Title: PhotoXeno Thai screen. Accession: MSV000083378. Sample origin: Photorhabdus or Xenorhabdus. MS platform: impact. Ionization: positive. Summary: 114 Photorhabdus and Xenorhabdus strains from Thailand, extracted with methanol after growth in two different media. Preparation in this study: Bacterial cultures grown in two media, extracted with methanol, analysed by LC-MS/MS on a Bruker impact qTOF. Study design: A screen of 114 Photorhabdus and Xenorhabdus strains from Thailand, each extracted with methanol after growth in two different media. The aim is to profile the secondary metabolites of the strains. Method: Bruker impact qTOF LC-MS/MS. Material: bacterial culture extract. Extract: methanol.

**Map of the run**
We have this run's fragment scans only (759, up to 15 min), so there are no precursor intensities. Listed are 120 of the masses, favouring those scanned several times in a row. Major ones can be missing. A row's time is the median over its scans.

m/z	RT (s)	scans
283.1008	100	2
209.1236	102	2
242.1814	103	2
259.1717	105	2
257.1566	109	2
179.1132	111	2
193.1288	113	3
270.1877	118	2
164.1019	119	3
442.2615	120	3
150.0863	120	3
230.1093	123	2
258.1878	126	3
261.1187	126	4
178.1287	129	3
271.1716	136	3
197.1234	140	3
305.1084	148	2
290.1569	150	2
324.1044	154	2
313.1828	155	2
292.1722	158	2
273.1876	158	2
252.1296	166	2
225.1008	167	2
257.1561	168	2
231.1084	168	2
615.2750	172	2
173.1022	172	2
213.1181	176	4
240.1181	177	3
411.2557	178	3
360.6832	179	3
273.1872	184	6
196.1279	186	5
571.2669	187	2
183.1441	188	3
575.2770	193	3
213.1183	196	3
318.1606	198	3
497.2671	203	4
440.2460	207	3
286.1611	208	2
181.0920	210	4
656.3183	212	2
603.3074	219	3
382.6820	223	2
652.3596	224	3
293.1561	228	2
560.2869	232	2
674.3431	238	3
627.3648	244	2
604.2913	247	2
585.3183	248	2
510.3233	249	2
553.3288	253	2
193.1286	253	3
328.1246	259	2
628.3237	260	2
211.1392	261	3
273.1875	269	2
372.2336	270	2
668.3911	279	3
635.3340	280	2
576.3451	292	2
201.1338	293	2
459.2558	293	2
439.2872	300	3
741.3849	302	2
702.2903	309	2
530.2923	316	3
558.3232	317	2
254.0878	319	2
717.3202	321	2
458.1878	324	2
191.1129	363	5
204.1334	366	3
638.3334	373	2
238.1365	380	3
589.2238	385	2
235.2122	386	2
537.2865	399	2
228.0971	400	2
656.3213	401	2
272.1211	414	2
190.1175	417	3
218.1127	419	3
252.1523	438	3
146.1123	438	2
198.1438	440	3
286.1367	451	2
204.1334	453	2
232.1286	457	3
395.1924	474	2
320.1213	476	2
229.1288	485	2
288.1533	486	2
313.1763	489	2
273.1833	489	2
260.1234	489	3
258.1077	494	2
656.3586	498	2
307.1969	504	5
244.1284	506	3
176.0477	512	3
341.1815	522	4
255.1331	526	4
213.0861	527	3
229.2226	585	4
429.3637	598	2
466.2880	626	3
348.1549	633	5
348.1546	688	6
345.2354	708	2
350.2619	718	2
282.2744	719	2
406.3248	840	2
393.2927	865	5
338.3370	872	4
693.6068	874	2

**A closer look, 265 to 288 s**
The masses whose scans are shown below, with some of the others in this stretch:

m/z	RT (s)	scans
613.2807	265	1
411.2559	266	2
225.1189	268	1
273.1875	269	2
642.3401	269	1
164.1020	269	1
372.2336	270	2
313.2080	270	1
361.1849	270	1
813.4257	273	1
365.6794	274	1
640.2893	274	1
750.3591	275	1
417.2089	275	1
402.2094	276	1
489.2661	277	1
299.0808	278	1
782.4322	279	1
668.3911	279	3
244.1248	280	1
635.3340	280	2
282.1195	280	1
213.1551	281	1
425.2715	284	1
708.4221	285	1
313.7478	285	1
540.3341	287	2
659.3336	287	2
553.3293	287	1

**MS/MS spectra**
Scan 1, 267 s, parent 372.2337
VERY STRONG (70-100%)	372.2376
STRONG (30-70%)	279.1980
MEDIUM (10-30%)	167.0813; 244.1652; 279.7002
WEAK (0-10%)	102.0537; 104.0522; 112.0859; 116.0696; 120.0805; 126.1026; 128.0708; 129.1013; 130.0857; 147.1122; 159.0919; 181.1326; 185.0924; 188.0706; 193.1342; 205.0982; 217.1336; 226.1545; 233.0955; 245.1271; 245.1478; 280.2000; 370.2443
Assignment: Low-mass fragments fit 116.0696 C5H10NO2+, 102.0537 C4H8NO2+.

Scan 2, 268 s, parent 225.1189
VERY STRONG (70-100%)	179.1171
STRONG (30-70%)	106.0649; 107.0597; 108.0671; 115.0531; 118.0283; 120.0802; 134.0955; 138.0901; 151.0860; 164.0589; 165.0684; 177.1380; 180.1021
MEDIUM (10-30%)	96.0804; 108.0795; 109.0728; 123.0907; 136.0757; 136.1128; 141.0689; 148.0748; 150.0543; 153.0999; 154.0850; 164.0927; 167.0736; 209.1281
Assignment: Low-mass fragments fit 136.1128 C9H14N+.

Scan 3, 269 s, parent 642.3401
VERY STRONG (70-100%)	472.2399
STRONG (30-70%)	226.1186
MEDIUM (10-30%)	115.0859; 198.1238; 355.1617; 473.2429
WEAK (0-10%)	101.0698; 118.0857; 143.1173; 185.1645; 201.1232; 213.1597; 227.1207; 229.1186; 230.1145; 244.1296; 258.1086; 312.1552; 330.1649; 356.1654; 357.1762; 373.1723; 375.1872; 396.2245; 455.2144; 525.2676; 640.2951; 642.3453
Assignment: Likely formula C28H47N7O10 ([M+H]+, ion C28H48N7O10+). Confidence 0.96. Class: Polypeptides.
Assigned peaks:
- 115.0859 = C5H11N2O+
- 118.0857 = C5H12NO2+
- 143.1173 = C7H15N2O+
- 185.1645 = C10H21N2O+
- 198.1238 = C9H16N3O2+
- 201.1232 = C9H17N2O3+
- 642.3453 = C28H48N7O10+ (precursor)
Candidates for C28H47N7O10 [M+H]+, with the chance of each:
- CCC(C)C(NC(=O)CN)C(=O)N1CCCC1C(=O)NC(CCC(N)=O)C(=O)NC(CCC(=O)O)C(=O)NC(C(=O)O)C(C)C (in silico) 0.10
- none of these 0.90

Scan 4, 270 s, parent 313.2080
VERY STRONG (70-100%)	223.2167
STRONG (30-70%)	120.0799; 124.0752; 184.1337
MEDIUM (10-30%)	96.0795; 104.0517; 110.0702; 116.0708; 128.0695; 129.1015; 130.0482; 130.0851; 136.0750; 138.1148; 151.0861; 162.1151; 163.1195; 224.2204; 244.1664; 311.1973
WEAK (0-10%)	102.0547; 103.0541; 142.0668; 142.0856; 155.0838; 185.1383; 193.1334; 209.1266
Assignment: Formula candidates: C16H29N2O4+, score 0.11. Low-mass fragments fit 116.0708 C5H10NO2+, 102.0547 C4H8NO2+.

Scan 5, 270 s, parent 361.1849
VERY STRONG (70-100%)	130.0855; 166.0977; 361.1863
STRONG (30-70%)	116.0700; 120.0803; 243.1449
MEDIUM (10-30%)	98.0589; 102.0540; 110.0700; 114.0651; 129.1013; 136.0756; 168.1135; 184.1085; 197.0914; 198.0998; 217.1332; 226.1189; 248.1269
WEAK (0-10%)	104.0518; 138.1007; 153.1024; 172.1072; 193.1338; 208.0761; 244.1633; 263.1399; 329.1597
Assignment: Formula candidates: C18H25N4O4+, score 0.14. Neutral losses: CH4O to 329.1597. Low-mass fragments fit 116.0700 C5H10NO2+, 102.0540 C4H8NO2+.

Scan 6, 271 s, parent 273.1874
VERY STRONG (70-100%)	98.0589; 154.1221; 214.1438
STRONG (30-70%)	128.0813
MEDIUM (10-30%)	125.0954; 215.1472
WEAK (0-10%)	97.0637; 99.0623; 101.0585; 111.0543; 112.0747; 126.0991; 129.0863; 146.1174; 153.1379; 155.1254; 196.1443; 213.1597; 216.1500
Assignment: Formula candidates: C12H25N4O3+, score 0.10.

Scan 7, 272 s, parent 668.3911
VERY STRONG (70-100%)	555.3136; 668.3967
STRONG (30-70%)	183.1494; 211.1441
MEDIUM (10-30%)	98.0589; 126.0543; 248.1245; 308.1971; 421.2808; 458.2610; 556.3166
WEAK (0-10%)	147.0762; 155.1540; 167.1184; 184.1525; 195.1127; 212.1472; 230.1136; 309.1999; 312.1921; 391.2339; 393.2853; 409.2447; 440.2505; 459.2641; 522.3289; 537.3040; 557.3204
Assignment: Tentatively CCC(C)C(N)C(=O)N1CCCC1C(=O)N1CCCC1C(=O)NC(CC(C)C)C(=O)NC(C(=O)NC(CCC(N)=O)C(=O)O)C(C)O or a related isomer (C31H53N7O9, [M+H]+). Confidence 0.52. Class: Polypeptides.
Assigned peaks:
- 98.0589 = C5H8NO+
- 126.0543 = C6H8NO2+
- 147.0762 = C5H11N2O3+
- 167.1184 = C9H15N2O+
- 183.1494 = C10H19N2O+
- 195.1127 = C10H15N2O2+
- 211.1441 = C11H19N2O2+
- 440.2505 = C20H34N5O6+
- 522.3289 = C26H44N5O6+ (loss of C5H10N2O3)
- 668.3967 = C31H54N7O9+ (precursor)
Candidates for C31H53N7O9 [M+H]+, with the chance of each:
- CCC(C)C(N)C(=O)N1CCCC1C(=O)N1CCCC1C(=O)NC(CC(C)C)C(=O)NC(C(=O)NC(CCC(N)=O)C(=O)O)C(C)O 0.37
- CCC(C)C(N)C(=O)N1CCCC1C(=O)N1CCCC1C(=O)NC(C(=O)NC(C(=O)NC(CCC(N)=O)C(=O)O)C(C)O)C(C)CC (in silico) 0.03
- none of these 0.60

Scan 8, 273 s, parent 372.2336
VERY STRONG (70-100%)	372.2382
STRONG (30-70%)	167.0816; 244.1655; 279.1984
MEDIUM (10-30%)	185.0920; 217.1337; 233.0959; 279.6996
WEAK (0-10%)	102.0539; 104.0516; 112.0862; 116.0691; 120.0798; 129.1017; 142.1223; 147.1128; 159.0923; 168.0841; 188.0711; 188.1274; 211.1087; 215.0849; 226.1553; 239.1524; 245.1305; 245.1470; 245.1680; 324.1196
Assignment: Low-mass fragments fit 116.0691 C5H10NO2+, 102.0539 C4H8NO2+.

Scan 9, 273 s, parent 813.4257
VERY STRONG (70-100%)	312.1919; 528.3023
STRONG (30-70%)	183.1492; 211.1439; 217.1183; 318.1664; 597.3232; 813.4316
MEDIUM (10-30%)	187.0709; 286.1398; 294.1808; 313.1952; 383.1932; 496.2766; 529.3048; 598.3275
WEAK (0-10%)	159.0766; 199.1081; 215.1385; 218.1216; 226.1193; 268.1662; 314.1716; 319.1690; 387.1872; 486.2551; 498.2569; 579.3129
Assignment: Likely formula C36H60N8O13 ([M+H]+, ion C36H61N8O13+). Confidence 0.81.
Assigned peaks:
- 159.0766 = C6H11N2O3+
- 183.1492 = C10H19N2O+
- 199.1081 = C9H15N2O3+
- 211.1439 = C11H19N2O2+
- 215.1385 = C10H19N2O3+
- 813.4316 = C36H61N8O13+ (precursor)

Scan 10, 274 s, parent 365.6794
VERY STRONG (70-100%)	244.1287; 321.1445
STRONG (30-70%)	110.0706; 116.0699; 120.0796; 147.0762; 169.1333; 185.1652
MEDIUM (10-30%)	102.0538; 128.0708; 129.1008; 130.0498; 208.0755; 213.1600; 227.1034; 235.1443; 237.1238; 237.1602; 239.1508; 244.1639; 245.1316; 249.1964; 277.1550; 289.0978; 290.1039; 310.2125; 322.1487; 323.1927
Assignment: Low-mass fragments fit 116.0699 C5H10NO2+, 102.0538 C4H8NO2+.

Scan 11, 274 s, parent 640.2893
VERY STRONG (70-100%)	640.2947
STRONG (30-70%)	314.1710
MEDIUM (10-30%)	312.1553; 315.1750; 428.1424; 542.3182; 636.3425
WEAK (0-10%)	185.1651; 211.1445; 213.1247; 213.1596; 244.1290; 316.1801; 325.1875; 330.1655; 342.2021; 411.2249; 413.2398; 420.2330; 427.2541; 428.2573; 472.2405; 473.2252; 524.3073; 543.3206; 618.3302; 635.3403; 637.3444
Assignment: Ion formula C30H43N5NaO9+; adduct and structure open. This ion alone may not settle the call. Confidence 0.92.
Assigned peaks:
- 185.1651 = C10H21N2O+
- 640.2947 = C30H43N5NaO9+ (precursor)

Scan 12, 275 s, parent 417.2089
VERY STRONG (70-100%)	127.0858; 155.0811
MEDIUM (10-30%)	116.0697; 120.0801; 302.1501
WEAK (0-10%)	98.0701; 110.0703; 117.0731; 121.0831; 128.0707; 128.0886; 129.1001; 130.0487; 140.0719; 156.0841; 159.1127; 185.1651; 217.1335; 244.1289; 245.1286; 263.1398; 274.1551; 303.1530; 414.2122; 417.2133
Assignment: Likely formula C21H28N4O5 ([M+H]+, ion C21H29N4O5+). Confidence 0.97. Class: Polypeptides.
Assigned peaks:
- 116.0697 = C5H10NO2+
- 127.0858 = C6H11N2O+
- 155.0811 = C7H11N2O2+
- 302.1501 = C16H20N3O3+ (loss of C5H9NO2)
- 417.2133 = C21H29N4O5+ (precursor)
Candidates for C21H28N4O5 [M+H]+, with the chance of each:
- NCC(=O)N1CCCC1C(=O)NC(Cc1ccccc1)C(=O)N1CCCC1C(=O)O (in silico) 0.21
- none of these 0.79

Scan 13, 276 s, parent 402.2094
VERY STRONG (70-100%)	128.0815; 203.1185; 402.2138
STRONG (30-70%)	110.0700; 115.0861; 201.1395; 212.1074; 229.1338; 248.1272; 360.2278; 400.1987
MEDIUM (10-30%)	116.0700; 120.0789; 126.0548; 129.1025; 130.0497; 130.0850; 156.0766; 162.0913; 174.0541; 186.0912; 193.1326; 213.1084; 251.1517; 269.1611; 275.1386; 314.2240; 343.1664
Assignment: Low-mass fragments fit 116.0700 C5H10NO2+, 115.0861 C5H11N2O+.

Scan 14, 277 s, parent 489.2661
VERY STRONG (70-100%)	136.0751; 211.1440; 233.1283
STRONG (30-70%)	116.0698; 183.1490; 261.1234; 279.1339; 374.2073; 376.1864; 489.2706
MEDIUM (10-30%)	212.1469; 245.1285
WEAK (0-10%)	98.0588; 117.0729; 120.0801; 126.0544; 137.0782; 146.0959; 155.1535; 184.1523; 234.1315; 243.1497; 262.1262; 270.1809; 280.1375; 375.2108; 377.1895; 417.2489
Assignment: Tentatively CC(C)CC(N)C(=O)N1CCCC1C(=O)NC(Cc1ccc(O)cc1)C(=O)N1CCCC1C(=O)O or a related isomer (C25H36N4O6, [M+H]+). Confidence 0.53. Class: Polypeptides.
Assigned peaks:
- 98.0588 = C5H8NO+
- 116.0698 = C5H10NO2+
- 126.0544 = C6H8NO2+
- 136.0751 = C8H10NO+
- 146.0959 = C10H12N+
- 183.1490 = C10H19N2O+
- 211.1440 = C11H19N2O2+
- 233.1283 = C13H17N2O2+
- 374.2073 = C20H28N3O4+ (loss of C5H9NO2)
- 417.2489 = C22H33N4O4+ (loss of C3H4O2)
- 489.2706 = C25H37N4O6+ (precursor)
Candidates for C25H36N4O6 [M+H]+, with the chance of each:
- CC(C)CC(N)C(=O)N1CCCC1C(=O)NC(Cc1ccc(O)cc1)C(=O)N1CCCC1C(=O)O 0.34
- CCC(C)C(N)C(=O)N1CCCC1C(=O)NC(Cc1ccc(O)cc1)C(=O)N1CCCC1C(=O)O (in silico) 0.06
- none of these 0.60

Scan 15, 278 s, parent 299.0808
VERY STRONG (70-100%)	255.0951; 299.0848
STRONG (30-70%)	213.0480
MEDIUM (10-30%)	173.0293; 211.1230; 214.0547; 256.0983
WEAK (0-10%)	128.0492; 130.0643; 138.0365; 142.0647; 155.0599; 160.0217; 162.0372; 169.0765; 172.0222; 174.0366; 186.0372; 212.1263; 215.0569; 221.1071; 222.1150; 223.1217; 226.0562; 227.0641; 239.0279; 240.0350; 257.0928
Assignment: Tentative composition C16H15N2O2S+. Confidence 0.72.
Assigned peaks:
- 130.0643 = C9H8N+ (loss of C7H7NO2S)
- 138.0365 = C7H8NS+ (loss of C9H7NO2)
- 142.0647 = C10H8N+ (loss of C6H7NO2S)
- 155.0599 = C10H7N2+ (loss of C6H8O2S)
- 160.0217 = C9H6NS+ (loss of C7H9NO2)
- 172.0222 = C10H6NS+ (loss of C6H9NO2)
- 186.0372 = C11H8NS+ (loss of C5H7NO2)
- 211.1230 = C14H15N2+ (loss of C2O2S)
- 213.0480 = C12H9N2S+ (loss of C4H6O2)
- 221.1071 = C15H13N2+ (loss of CH2O2S)
- 223.1217 = C15H15N2+ (loss of CO2S)
- 227.0641 = C13H11N2S+ (loss of C3H4O2)
- 255.0951 = C15H15N2S+ (loss of CO2)
- 299.0848 = C16H15N2O2S+ (precursor)

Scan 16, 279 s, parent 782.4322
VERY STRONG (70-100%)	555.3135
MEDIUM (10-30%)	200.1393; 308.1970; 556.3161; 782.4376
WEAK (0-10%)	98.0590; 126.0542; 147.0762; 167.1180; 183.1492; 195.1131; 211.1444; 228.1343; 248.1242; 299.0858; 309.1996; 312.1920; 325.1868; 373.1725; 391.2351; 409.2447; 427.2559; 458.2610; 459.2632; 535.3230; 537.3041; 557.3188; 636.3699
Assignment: Tentatively CCC(C)C(NC(=O)C(N)CC(N)=O)C(=O)N1CCCC1C(=O)N1CCCC1C(=O)NC(CC(C)C)C(=O)NC(C(=O)NC(CCC(N)=O)C(=O)O)C(C)O or a related isomer (C35H59N9O11, [M+H]+). Confidence 0.52. Class: Polypeptides.
Assigned peaks:
- 200.1393 = C9H18N3O2+
- 782.4376 = C35H60N9O11+ (precursor)
Candidates for C35H59N9O11 [M+H]+, with the chance of each:
- CCC(C)C(NC(=O)C(N)CC(N)=O)C(=O)N1CCCC1C(=O)N1CCCC1C(=O)NC(CC(C)C)C(=O)NC(C(=O)NC(CCC(N)=O)C(=O)O)C(C)O 0.26
- none of these 0.74

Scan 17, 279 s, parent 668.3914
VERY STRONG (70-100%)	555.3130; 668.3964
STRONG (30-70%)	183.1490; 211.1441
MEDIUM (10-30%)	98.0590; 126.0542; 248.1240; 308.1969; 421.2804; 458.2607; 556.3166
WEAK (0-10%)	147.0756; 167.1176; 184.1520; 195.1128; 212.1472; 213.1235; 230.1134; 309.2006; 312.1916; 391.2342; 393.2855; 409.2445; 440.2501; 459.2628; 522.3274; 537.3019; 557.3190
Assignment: Tentatively CCC(C)C(N)C(=O)N1CCCC1C(=O)N1CCCC1C(=O)NC(CC(C)C)C(=O)NC(C(=O)NC(CCC(N)=O)C(=O)O)C(C)O or a related isomer (C31H53N7O9, [M+H]+). Confidence 0.52. Class: Polypeptides.
Assigned peaks:
- 98.0590 = C5H8NO+
- 126.0542 = C6H8NO2+
- 147.0756 = C5H11N2O3+
- 183.1490 = C10H19N2O+
- 195.1128 = C10H15N2O2+
- 211.1441 = C11H19N2O2+
- 440.2501 = C20H34N5O6+
- 668.3964 = C31H54N7O9+ (precursor)
Candidates for C31H53N7O9 [M+H]+, with the chance of each:
- CCC(C)C(N)C(=O)N1CCCC1C(=O)N1CCCC1C(=O)NC(CC(C)C)C(=O)NC(C(=O)NC(CCC(N)=O)C(=O)O)C(C)O 0.37
- CCC(C)C(N)C(=O)N1CCCC1C(=O)N1CCCC1C(=O)NC(C(=O)NC(C(=O)NC(CCC(N)=O)C(=O)O)C(C)O)C(C)CC (in silico) 0.03
- none of these 0.60

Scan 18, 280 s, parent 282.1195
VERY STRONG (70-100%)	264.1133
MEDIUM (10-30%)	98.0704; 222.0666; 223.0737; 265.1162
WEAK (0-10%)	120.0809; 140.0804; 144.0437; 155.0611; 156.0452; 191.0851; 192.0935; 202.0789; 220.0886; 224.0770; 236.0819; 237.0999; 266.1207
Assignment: Likely calcium adduct ion: CaC13H24NOS+. Confidence 0.78.

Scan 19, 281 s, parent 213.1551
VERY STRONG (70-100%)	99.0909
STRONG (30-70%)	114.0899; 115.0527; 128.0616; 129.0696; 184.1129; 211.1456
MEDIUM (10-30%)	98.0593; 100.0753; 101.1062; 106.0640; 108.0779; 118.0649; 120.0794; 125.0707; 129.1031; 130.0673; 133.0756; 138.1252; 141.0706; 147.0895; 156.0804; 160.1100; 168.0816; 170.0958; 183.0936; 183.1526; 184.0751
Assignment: Neutral losses: C2H5NO2 to 138.1252. Low-mass fragments fit 101.1062 C5H13N2+.

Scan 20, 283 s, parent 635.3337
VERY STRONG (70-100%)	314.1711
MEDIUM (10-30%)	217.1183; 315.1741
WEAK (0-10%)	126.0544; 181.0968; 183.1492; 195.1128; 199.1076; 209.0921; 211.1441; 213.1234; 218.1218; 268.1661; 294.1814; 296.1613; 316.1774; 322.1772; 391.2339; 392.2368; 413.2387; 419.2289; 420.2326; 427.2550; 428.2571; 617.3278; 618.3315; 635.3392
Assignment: Likely formula C30H46N6O9 ([M+H]+, ion C30H47N6O9+). Confidence 0.92. Class: Polypeptides.
Assigned peaks:
- 211.1441 = C11H19N2O2+
- 635.3392 = C30H47N6O9+ (precursor)
Candidates for C30H46N6O9 [M+H]+, with the chance of each:
- CC(C)CC(NC(=O)C1CCCN1C(=O)C1CCC(=O)N1)C(=O)N1CCCC1C(=O)N1CCCC1C(=O)NC(C(=O)O)C(C)O (in silico) 0.13
- CCC(C)C(NC(=O)C1CCCN1C(=O)C1CCC(=O)N1)C(=O)N1CCCC1C(=O)N1CCCC1C(=O)NC(C(=O)O)C(C)O (in silico) 0.03
- none of these 0.84

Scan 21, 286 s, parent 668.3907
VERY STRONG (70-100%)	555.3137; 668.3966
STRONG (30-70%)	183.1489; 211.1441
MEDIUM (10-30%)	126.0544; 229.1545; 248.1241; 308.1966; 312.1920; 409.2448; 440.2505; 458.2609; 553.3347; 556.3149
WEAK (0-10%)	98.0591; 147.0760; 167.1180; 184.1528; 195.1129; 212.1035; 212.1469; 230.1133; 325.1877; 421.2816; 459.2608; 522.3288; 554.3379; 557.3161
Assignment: Tentatively CCC(C)C(N)C(=O)N1CCCC1C(=O)N1CCCC1C(=O)NC(CC(C)C)C(=O)NC(C(=O)NC(CCC(N)=O)C(=O)O)C(C)O or a related isomer (C31H53N7O9, [M+H]+). Confidence 0.52. Class: Polypeptides.
Assigned peaks:
- 98.0591 = C5H8NO+
- 126.0544 = C6H8NO2+
- 147.0760 = C5H11N2O3+
- 167.1180 = C9H15N2O+
- 183.1489 = C10H19N2O+
- 195.1129 = C10H15N2O2+
- 211.1441 = C11H19N2O2+
- 229.1545 = C11H21N2O3+
- 440.2505 = C20H34N5O6+
- 522.3288 = C26H44N5O6+ (loss of C5H10N2O3)
- 668.3966 = C31H54N7O9+ (precursor)
Candidates for C31H53N7O9 [M+H]+, with the chance of each:
- CCC(C)C(N)C(=O)N1CCCC1C(=O)N1CCCC1C(=O)NC(CC(C)C)C(=O)NC(C(=O)NC(CCC(N)=O)C(=O)O)C(C)O 0.37
- CCC(C)C(N)C(=O)N1CCCC1C(=O)N1CCCC1C(=O)NC(C(=O)NC(C(=O)NC(CCC(N)=O)C(=O)O)C(C)O)C(C)CC (in silico) 0.03
- none of these 0.60

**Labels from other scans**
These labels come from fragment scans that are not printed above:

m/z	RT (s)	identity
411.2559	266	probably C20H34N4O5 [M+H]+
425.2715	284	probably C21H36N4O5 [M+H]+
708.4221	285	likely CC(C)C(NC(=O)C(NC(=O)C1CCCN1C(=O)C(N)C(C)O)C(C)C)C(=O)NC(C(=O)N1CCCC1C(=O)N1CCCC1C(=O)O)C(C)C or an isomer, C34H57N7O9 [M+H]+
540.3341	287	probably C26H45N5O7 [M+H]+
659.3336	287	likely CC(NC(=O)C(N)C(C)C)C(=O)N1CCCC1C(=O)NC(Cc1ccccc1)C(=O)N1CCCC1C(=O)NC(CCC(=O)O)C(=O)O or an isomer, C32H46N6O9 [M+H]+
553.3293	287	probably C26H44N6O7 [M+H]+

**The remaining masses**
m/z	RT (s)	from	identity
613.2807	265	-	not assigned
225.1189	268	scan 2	not assigned
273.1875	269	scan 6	not assigned
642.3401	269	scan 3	probably C28H47N7O10 [M+H]+
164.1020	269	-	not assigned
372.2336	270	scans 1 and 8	not assigned
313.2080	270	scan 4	not assigned
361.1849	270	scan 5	not assigned
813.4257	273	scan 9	probably C36H60N8O13 [M+H]+
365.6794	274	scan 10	not assigned
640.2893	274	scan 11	probably C30H43N5NaO9+
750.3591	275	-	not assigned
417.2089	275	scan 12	probably C21H28N4O5 [M+H]+
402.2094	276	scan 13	not assigned
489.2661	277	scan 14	tentatively CC(C)CC(N)C(=O)N1CCCC1C(=O)NC(Cc1ccc(O)cc1)C(=O)N1CCCC1C(=O)O or an isomer, C25H36N4O6 [M+H]+
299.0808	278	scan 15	tentatively C16H15N2O2S+
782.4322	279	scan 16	tentatively CCC(C)C(NC(=O)C(N)CC(N)=O)C(=O)N1CCCC1C(=O)N1CCCC1C(=O)NC(CC(C)C)C(=O)NC(C(=O)NC(CCC(N)=O)C(=O)O)C(C)O or an isomer, C35H59N9O11 [M+H]+
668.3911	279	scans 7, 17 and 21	tentatively CCC(C)C(N)C(=O)N1CCCC1C(=O)N1CCCC1C(=O)NC(CC(C)C)C(=O)NC(C(=O)NC(CCC(N)=O)C(=O)O)C(C)O or an isomer, C31H53N7O9 [M+H]+
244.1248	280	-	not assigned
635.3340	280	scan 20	probably C30H46N6O9 [M+H]+
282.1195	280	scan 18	probably a calcium adduct ion
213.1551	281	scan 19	not assigned
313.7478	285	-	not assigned